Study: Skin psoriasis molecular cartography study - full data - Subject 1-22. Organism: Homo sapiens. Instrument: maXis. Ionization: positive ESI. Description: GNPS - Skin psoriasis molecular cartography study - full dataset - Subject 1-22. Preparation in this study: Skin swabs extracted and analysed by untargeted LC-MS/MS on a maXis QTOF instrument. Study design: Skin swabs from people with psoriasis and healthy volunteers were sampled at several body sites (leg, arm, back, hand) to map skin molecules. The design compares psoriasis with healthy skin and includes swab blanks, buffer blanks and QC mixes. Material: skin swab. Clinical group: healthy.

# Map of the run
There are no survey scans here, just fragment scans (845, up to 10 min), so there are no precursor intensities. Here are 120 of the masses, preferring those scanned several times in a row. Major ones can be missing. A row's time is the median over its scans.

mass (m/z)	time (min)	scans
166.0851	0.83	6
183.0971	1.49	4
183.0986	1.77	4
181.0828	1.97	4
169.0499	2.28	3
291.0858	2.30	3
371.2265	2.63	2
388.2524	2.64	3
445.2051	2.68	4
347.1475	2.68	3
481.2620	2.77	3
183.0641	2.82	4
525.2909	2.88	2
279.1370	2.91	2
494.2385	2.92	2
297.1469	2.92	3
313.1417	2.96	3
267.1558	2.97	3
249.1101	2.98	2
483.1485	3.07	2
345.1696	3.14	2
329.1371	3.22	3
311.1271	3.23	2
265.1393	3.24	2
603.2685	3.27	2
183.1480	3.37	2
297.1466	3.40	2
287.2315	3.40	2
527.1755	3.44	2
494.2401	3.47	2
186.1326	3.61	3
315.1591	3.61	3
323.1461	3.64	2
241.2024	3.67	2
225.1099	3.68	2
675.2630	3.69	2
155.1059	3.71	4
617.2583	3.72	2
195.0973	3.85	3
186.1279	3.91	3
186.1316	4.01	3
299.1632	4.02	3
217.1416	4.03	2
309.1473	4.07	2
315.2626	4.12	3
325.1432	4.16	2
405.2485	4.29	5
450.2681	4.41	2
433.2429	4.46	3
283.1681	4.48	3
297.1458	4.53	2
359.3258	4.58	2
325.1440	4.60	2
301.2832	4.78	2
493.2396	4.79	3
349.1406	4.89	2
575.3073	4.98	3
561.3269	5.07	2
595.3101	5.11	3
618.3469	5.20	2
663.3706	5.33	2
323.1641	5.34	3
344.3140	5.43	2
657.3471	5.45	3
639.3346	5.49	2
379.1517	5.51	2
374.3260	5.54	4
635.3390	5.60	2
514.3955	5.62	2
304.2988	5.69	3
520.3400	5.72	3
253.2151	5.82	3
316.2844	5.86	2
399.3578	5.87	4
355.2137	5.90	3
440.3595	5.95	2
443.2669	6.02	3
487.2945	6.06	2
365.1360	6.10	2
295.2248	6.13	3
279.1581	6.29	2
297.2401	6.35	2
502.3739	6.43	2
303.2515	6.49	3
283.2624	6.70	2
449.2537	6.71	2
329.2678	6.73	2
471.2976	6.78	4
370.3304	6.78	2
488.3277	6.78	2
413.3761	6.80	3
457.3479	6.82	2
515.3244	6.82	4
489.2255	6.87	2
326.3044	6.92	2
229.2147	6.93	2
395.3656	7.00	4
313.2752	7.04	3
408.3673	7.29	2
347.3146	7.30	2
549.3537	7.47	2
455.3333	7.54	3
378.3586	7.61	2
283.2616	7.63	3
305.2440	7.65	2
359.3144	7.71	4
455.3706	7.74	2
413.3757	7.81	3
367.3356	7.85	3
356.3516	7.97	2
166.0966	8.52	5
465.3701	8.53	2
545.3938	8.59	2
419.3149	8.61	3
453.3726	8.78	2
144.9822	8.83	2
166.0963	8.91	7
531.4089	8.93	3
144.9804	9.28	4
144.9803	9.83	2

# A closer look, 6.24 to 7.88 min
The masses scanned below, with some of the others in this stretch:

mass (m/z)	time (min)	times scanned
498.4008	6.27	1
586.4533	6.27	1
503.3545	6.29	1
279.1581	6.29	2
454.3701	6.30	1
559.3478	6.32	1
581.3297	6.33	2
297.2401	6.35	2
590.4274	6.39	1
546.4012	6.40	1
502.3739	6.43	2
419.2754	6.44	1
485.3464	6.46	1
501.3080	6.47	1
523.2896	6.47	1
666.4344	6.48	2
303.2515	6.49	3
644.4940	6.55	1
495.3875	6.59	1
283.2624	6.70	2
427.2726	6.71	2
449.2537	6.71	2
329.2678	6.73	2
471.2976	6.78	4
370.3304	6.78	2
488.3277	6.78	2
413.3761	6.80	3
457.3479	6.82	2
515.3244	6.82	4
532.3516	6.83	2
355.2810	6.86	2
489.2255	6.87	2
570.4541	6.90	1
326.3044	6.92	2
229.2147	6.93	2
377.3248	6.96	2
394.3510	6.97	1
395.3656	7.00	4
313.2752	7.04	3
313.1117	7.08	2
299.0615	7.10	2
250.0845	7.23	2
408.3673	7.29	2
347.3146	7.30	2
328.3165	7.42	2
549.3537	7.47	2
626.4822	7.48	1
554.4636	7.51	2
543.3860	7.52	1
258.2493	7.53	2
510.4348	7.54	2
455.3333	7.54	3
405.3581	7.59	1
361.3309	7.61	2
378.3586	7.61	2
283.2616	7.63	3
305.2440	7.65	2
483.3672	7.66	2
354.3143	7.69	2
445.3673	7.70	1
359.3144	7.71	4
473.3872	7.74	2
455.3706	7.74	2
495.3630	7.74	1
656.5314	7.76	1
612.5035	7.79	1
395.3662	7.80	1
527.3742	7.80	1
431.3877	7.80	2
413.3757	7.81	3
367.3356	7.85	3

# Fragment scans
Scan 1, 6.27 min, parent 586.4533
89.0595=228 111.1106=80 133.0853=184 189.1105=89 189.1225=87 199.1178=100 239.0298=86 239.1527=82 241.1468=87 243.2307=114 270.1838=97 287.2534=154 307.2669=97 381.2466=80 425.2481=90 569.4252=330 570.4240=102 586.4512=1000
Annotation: Ion formula C29H64NO10+; adduct and structure open. A better scan would help confirm this.

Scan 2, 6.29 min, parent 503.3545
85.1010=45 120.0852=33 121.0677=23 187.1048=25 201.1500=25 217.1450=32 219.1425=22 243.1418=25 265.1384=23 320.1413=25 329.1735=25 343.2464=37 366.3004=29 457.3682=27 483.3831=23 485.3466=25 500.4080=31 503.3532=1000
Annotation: Best ion formula, uncertain: C25H52NaO8+. This ion alone may not settle the call.

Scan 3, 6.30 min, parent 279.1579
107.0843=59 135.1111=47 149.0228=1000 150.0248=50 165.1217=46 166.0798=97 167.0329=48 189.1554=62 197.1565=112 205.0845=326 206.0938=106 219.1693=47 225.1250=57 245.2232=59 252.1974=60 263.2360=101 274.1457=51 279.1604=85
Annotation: Likely formula C16H22O4 ([M+H]+, ion C16H23O4+). Likely class: Benzene and substituted derivatives. A better scan would help confirm this.
Chance of each structure for C16H22O4 [M+H]+: Dibutyl phthalate, CCCCOC(=O)c1ccccc1C(=O)OCCCC, p=0.23; Diisobutyl phthalate, CC(C)COC(=O)c1ccccc1C(=O)OCC(C)C, p=0.04; Butyl isobutyl phthalate, CCCCOC(=O)c1ccccc1C(=O)OCC(C)C, p=0.04; Octyl hydrogen phthalate, CCCCCCCCOC(=O)c1ccccc1C(=O)O, p=0.04; something else, p=0.65
Annotated peaks: 107.0843: C8H11+; 149.0228: C8H5O3+; 167.0329: C8H7O4+; 205.0845: C12H13O3+ (loss of C4H10O); 206.0938: C12H14O3+•; 279.1604: precursor

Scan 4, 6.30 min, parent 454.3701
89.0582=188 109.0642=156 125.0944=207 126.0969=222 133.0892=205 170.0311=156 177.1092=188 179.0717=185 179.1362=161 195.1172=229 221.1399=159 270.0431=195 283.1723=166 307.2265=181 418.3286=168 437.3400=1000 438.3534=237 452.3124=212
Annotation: Best ion formula, uncertain: C23H52NO7+. A better scan would help confirm this.

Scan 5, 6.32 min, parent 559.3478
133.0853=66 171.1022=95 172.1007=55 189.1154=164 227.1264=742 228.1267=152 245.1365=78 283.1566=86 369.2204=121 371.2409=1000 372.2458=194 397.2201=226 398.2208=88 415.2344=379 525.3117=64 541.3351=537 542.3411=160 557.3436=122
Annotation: Best ion formula, uncertain: C29H51O10+.
Annotated peaks: 133.0853: C6H13O3+; 171.1022: C9H15O3+; 227.1264: C12H19O4+; 245.1365: C12H21O5+; 371.2409: C20H35O6+; 397.2201: C21H33O7+; 415.2344: C21H35O8+; 541.3351: C29H49O9+ (loss of H2O)

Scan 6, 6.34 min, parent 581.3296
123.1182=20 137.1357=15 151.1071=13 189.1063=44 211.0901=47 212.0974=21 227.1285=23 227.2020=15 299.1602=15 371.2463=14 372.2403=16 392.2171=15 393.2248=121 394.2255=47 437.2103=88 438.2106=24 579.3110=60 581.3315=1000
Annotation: Best ion formula, uncertain: C29H50NaO10+. This ion alone may not settle the call.

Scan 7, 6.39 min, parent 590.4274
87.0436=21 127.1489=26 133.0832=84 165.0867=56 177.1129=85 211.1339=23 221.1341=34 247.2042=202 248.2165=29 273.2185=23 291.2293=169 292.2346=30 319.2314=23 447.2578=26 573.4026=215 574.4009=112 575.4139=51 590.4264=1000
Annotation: Likely formula C31H56O9 ([M+NH4]+, ion C31H60NO9+).
Chance of each structure for C31H56O9 [M+NH4]+: CCCCCCC(C)(C)c1ccc(OCCOCCOCCOCCOCCOCCOCCOCCO)cc1, p=0.19; CCCCCCCCCc1ccc(OCCOCCOCCOCCOCCOCCOCCOCCO)cc1, p=0.18; something else, p=0.63
Annotated peaks: 87.0436: C4H7O2+; 127.1489: C9H19+; 211.1339: C12H19O3+; 247.2042: C17H27O+; 291.2293: C19H31O2+; 319.2314: C23H29N+•; 447.2578: C22H39O9+; 573.4026: C31H57O9+ (loss of NH3); 590.4264: precursor

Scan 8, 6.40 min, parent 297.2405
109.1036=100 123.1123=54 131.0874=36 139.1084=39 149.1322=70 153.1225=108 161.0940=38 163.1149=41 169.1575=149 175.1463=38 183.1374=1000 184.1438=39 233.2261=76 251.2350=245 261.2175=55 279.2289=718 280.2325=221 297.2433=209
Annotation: Likely formula C18H32O3 ([M+H]+, ion C18H33O3+).
Annotated peaks: 149.1322: C11H17+; 169.1575: C11H21O+; 183.1374: C11H19O2+; 233.2261: C17H29+ (loss of CH2O2 + H2O); 251.2350: C17H31O+ (loss of CH2O2); 297.2433: precursor

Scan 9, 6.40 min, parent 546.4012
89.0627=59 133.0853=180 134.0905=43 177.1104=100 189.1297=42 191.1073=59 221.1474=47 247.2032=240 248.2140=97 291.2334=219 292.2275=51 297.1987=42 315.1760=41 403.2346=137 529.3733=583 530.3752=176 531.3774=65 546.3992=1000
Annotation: Best ion formula, uncertain: C29H56NO8+.
Chance of each structure for C29H52O8 [M+NH4]+: CCCCCCCCCc1ccc(OCCOCCOCCOCCOCCOCCOCCO)cc1, p=0.43; CCCCCCCCCc1ccccc1OCCOCCOCCOCCOCCOCCOCCO, p=0.05; something else, p=0.52
Annotated peaks: 191.1073: C12H15O2+; 248.2140: C17H28O+•; 291.2334: C19H31O2+; 292.2275: C18H30NO2+; 403.2346: C20H35O8+; 529.3733: C29H53O8+ (loss of NH3); 546.3992: precursor

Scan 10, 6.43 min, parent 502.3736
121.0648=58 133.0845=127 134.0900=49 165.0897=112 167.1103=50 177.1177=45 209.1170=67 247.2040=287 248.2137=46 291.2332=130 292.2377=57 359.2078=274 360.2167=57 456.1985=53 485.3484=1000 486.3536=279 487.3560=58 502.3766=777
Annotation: Likely formula C27H48O7 ([M+NH4]+, ion C27H52NO7+).
Chance of each structure for C27H48O7 [M+NH4]+: CCCCCCC(C)(C)c1ccc(OCCOCCOCCOCCOCCOCCO)cc1, p=0.50; something else, p=0.50
Annotated peaks: 121.0648: C8H9O+; 165.0897: C10H13O2+; 209.1170: C12H17O3+; 247.2040: C17H27O+; 359.2078: C18H31O7+; 485.3484: C27H49O7+ (loss of NH3); 502.3766: precursor

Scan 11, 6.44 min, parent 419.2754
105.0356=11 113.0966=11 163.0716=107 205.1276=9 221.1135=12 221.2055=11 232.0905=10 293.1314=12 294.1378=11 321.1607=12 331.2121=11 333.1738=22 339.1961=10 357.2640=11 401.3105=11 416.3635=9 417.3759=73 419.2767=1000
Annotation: Best ion formula, uncertain: C23H40NaO5+. This ion alone may not settle the call.

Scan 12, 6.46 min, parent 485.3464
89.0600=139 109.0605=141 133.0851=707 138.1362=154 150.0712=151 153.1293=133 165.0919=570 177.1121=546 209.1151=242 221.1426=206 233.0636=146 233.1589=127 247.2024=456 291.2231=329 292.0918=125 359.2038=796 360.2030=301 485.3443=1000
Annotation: Comes out with scan 10, and the two masses fit one molecule, C27H48O7, as [M+NH4]+ there and [M+H]+ here. That would make the ion C27H49O7+.

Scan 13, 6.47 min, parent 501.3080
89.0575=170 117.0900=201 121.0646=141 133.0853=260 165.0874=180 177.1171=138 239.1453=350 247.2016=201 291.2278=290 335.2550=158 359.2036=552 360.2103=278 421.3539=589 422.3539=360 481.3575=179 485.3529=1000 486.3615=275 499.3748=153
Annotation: Best ion formula, uncertain: C23H49O9S+. This ion alone may not settle the call. Some main peaks are unassigned, so the spectrum may be mixed.

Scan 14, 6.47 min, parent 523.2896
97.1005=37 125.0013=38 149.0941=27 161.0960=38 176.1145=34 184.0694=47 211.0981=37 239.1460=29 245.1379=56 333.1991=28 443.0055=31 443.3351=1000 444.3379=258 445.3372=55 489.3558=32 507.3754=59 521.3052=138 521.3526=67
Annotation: [M+Na]+ of C23H48O9S; a weak lead is CCCCCCCCCCCCCOCCOCCOCCOCCOCCOS(=O)(=O)O or something close to it. A better scan would help confirm this.
Annotated peaks: 245.1379: C12H21O5+; 443.3351: C23H48NaO6+ (loss of SO3)

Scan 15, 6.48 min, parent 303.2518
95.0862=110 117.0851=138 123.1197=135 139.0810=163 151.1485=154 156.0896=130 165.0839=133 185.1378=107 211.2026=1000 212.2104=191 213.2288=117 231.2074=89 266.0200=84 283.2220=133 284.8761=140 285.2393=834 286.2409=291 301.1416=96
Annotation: Ion formula C17H35O4+; adduct and structure open. A better scan would help confirm this. Some main peaks are unassigned, so the spectrum may be mixed.

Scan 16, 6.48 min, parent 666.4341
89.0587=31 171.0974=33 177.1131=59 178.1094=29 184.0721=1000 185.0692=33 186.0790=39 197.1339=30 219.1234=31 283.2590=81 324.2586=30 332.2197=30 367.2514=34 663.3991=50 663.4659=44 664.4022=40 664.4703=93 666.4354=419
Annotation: Likely formula C33H64NO10P ([M+H]+, ion C33H65NO10P+). Likely class: Glycerophospholipids.
Annotated peaks: 177.1131: C8H17O4+; 184.0721: C5H15NO4P+; 666.4354: precursor

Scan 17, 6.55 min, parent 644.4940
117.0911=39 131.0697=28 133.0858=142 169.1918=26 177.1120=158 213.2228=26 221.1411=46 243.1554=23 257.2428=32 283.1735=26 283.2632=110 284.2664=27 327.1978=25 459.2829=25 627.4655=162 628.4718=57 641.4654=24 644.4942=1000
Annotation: Ion formula C32H70NO11+; adduct and structure open. Likely class: Organooxygen compounds.
Annotated peaks: 117.0911: C6H13O2+; 131.0697: C6H11O3+; 133.0858: C6H13O3+; 177.1120: C8H17O4+; 221.1411: C13H19NO2+•; 283.1735: C12H27O7+; 283.2632: C18H35O2+; 459.2829: C20H43O11+; 627.4655: C32H67O11+ (loss of NH3); 644.4942: precursor

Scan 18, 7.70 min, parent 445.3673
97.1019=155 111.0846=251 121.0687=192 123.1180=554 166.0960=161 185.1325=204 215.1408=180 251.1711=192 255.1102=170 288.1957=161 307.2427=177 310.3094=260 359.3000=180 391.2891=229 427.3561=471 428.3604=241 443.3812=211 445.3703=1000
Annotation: Best ion formula, uncertain: C29H49O3+. Some main peaks are unassigned, so the spectrum may be mixed.

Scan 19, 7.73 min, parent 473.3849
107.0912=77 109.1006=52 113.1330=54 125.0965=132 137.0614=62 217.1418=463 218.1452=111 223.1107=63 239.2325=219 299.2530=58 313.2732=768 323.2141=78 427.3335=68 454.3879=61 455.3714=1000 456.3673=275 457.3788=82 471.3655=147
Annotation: Best ion formula, uncertain: C27H53O6+.
Annotated peaks: 109.1006: C8H13+; 113.1330: C8H17+; 125.0965: C8H13O+; 217.1418: C11H21O4+; 313.2732: C19H37O3+; 455.3714: C27H51O5+ (loss of H2O)

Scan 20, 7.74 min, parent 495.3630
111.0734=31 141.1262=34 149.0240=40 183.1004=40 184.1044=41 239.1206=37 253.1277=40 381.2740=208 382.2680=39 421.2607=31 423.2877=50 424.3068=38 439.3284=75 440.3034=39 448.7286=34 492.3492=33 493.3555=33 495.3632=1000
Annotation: Ion formula C27H52NaO6+; adduct and structure open. This ion alone may not settle the call.

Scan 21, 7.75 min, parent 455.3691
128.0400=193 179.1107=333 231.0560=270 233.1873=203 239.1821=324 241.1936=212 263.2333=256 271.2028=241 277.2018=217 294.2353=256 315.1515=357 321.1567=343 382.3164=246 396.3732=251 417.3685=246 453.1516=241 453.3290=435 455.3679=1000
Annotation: Best ion formula, uncertain: C27H51O5+. This ion alone may not settle the call.

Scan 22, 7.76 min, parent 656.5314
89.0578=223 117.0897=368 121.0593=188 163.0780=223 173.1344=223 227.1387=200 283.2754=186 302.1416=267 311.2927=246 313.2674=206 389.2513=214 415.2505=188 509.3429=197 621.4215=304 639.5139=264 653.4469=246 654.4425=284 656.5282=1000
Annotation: Best ion formula, uncertain: C34H74NO10+. A better scan would help confirm this. Some main peaks are unassigned, so the spectrum may be mixed.

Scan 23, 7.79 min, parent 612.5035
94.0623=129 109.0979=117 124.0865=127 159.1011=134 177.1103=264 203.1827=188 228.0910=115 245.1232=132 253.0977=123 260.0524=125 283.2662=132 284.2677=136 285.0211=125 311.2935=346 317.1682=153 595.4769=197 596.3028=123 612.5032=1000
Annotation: Best ion formula, uncertain: C32H70NO9+. A better scan would help confirm this. Some main peaks are unassigned, so the spectrum may be mixed.

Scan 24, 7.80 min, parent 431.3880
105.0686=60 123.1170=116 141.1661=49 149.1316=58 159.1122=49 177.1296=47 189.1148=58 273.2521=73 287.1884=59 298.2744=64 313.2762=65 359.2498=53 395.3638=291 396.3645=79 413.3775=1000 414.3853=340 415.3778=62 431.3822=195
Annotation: Ion formula C29H51O2+; adduct and structure open.
Annotated peaks: 105.0686: C8H9+; 123.1170: C9H15+; 149.1316: C11H17+; 395.3638: C29H47+ (loss of 2 H2O); 413.3775: C29H49O+ (loss of H2O); 414.3853: C29H50O+•

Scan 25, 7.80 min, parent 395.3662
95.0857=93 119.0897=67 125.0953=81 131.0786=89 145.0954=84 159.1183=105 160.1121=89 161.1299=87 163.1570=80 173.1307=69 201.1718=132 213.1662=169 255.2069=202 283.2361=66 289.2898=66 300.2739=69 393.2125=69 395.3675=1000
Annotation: Best ion formula, uncertain: C29H47+. This ion alone may not settle the call.

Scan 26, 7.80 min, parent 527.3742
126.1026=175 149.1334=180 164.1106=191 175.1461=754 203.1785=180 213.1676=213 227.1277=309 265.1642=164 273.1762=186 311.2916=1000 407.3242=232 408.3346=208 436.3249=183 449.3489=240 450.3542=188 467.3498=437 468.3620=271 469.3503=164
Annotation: Best ion formula, uncertain: C33H51O5+. A better scan would help confirm this. Some main peaks are unassigned, so the spectrum may be mixed.

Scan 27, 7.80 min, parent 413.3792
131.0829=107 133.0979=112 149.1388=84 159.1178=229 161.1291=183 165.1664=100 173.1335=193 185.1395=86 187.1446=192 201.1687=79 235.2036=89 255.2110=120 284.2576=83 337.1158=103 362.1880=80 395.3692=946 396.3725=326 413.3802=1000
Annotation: Best ion formula, uncertain: C29H49O+.
Chance of each structure for C29H48O [M+H]+: 4,4-dimethyl-8,14-cholestadien-3beta-ol, CC(C)CCCC(C)C1CC=C2C3=C(CCC21C)C1(C)CCC(O)C(C)(C)C1CC3, p=0.19; CC(C)CCCC(C)C1CCC2C3=CC=C4CCC(O)CCC4(C)C(CCC21C)C3, p=0.05; something else, p=0.76
Annotated peaks: 159.1178: C12H15+; 173.1335: C13H17+; 235.2036: C16H27O+; 255.2110: C19H27+; 395.3692: C29H47+ (loss of H2O); 413.3802: precursor

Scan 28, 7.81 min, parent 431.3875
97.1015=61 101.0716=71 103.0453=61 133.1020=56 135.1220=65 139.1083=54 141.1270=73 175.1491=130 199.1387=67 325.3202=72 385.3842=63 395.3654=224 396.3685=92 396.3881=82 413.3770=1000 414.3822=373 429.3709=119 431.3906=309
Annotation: Ion formula C29H51O2+; adduct and structure open.
Annotated peaks: 97.1015: C7H13+; 133.1020: C10H13+; 141.1270: C9H17O+; 175.1491: C13H19+; 385.3842: C28H49+ (loss of CH2O2); 395.3654: C29H47+ (loss of 2 H2O); 413.3770: C29H49O+ (loss of H2O); 431.3906: precursor

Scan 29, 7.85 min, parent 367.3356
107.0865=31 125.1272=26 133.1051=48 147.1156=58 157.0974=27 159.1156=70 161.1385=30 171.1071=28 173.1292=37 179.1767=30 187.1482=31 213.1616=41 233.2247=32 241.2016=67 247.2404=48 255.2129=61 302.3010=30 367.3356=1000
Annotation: Best ion formula, uncertain: C27H43+.

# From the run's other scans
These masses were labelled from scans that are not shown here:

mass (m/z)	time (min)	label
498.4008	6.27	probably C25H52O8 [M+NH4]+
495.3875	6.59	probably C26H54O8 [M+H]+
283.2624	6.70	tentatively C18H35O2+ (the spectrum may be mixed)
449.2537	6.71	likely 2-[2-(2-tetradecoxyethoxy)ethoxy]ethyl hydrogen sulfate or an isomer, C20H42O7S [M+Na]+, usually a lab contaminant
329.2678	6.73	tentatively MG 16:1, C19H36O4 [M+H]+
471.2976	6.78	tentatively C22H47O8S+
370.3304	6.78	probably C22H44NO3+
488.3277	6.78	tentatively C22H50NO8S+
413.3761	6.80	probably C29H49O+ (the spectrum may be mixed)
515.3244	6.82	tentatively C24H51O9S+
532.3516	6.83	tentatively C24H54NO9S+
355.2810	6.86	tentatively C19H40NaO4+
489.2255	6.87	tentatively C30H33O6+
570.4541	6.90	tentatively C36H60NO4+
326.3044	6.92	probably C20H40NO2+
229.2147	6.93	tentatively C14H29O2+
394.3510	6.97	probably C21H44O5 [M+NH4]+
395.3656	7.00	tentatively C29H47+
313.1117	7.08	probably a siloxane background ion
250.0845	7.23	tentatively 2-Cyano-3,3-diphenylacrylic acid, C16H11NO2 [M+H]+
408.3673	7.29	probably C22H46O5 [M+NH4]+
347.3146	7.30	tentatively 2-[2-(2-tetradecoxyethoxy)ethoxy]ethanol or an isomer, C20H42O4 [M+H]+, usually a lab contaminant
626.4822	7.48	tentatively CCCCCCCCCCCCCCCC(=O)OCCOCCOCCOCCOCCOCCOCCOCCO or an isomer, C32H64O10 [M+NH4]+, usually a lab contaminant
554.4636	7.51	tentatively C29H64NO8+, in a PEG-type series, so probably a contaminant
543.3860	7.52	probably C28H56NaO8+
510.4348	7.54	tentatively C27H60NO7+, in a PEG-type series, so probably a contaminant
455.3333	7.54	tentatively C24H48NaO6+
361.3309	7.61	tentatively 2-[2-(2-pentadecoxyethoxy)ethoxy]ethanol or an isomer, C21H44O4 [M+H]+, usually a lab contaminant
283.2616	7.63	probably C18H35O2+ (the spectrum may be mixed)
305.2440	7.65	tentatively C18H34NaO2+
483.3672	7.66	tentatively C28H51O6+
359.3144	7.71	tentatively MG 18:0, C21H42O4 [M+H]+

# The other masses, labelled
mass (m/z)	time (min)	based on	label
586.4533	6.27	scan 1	probably C29H64NO10+
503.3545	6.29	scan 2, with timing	probably [M+Na]+ of the molecule that gives 498.4008 (C25H52O8)
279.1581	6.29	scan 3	probably C16H22O4 [M+H]+
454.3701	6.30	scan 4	tentatively C23H52NO7+
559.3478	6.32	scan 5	tentatively C29H51O10+
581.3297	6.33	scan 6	tentatively C29H50NaO10+
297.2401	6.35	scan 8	probably C18H32O3 [M+H]+
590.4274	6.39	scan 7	probably C31H56O9 [M+NH4]+
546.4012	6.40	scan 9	tentatively C29H56NO8+
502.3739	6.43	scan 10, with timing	probably [M+NH4]+ of the molecule that gives 485.3464 (C27H48O7)
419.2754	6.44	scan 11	tentatively C23H40NaO5+
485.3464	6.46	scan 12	probably C27H48O7 [M+H]+
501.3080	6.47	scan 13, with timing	probably [M+H]+ of the molecule that gives 523.2896 (tentatively CCCCCCCCCCCCCOCCOCCOCCOCCOCCOS(=O)(=O)O or an isomer), usually a lab contaminant
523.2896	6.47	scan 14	tentatively CCCCCCCCCCCCCOCCOCCOCCOCCOCCOS(=O)(=O)O or an isomer, C23H48O9S [M+Na]+, usually a lab contaminant
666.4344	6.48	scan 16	probably C33H64NO10P [M+H]+
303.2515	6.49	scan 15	probably C17H35O4+ (the spectrum may be mixed)
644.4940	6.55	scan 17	C32H70NO11+, in a PEG-type series, so probably a contaminant
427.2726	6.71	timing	probably [M+H]+ of the molecule that gives 449.2537 (C20H42O7S), usually a lab contaminant
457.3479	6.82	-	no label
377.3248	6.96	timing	probably [M+H]+ of the molecule that gives 394.3510 (C21H44O5)
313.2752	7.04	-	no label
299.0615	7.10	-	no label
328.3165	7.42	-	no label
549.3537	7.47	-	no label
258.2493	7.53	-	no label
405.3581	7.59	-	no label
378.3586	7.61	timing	probably [M+NH4]+ of the molecule that gives 361.3309 (tentatively 2-[2-(2-pentadecoxyethoxy)ethoxy]ethanol or an isomer), usually a lab contaminant
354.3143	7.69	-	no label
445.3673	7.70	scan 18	tentatively C29H49O3+ (the spectrum may be mixed)
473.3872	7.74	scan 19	tentatively C27H53O6+
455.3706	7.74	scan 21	tentatively C27H51O5+
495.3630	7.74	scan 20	probably C27H52NaO6+
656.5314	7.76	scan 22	tentatively C34H74NO10+ (the spectrum may be mixed)
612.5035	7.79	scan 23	tentatively C32H70NO9+ (the spectrum may be mixed)
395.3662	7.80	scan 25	tentatively C29H47+
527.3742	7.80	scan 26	tentatively C33H51O5+ (the spectrum may be mixed)
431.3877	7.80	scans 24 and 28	C29H51O2+
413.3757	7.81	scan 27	tentatively C29H49O+
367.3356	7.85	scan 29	tentatively C27H43+

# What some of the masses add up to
- At 6.27 min, 2 masses probably come from one molecule, C25H52O8: 498.4008 [M+NH4]+ and 503.3545 [M+Na]+.
- At 6.46 min, 2 masses probably come from one molecule, C27H48O7: 485.3464 [M+H]+ and 502.3739 [M+NH4]+.
- At 6.47 min, 2 masses probably come from one molecule, tentatively CCCCCCCCCCCCCOCCOCCOCCOCCOCCOS(=O)(=O)O or an isomer (C23H48O9S), usually a lab contaminant: 523.2896 [M+Na]+ and 501.3080 [M+H]+.
- At 6.71 min, 2 masses probably come from one molecule, likely 2-[2-(2-tetradecoxyethoxy)ethoxy]ethyl hydrogen sulfate or an isomer (C20H42O7S), usually a lab contaminant: 449.2537 [M+Na]+ and 427.2726 [M+H]+.
- At 6.97 min, 2 masses probably come from one molecule, C21H44O5: 394.3510 [M+NH4]+ and 377.3248 [M+H]+.
- At 7.61 min, 2 masses probably come from one molecule, tentatively 2-[2-(2-pentadecoxyethoxy)ethoxy]ethanol or an isomer (C21H44O4), usually a lab contaminant: 361.3309 [M+H]+ and 378.3586 [M+NH4]+.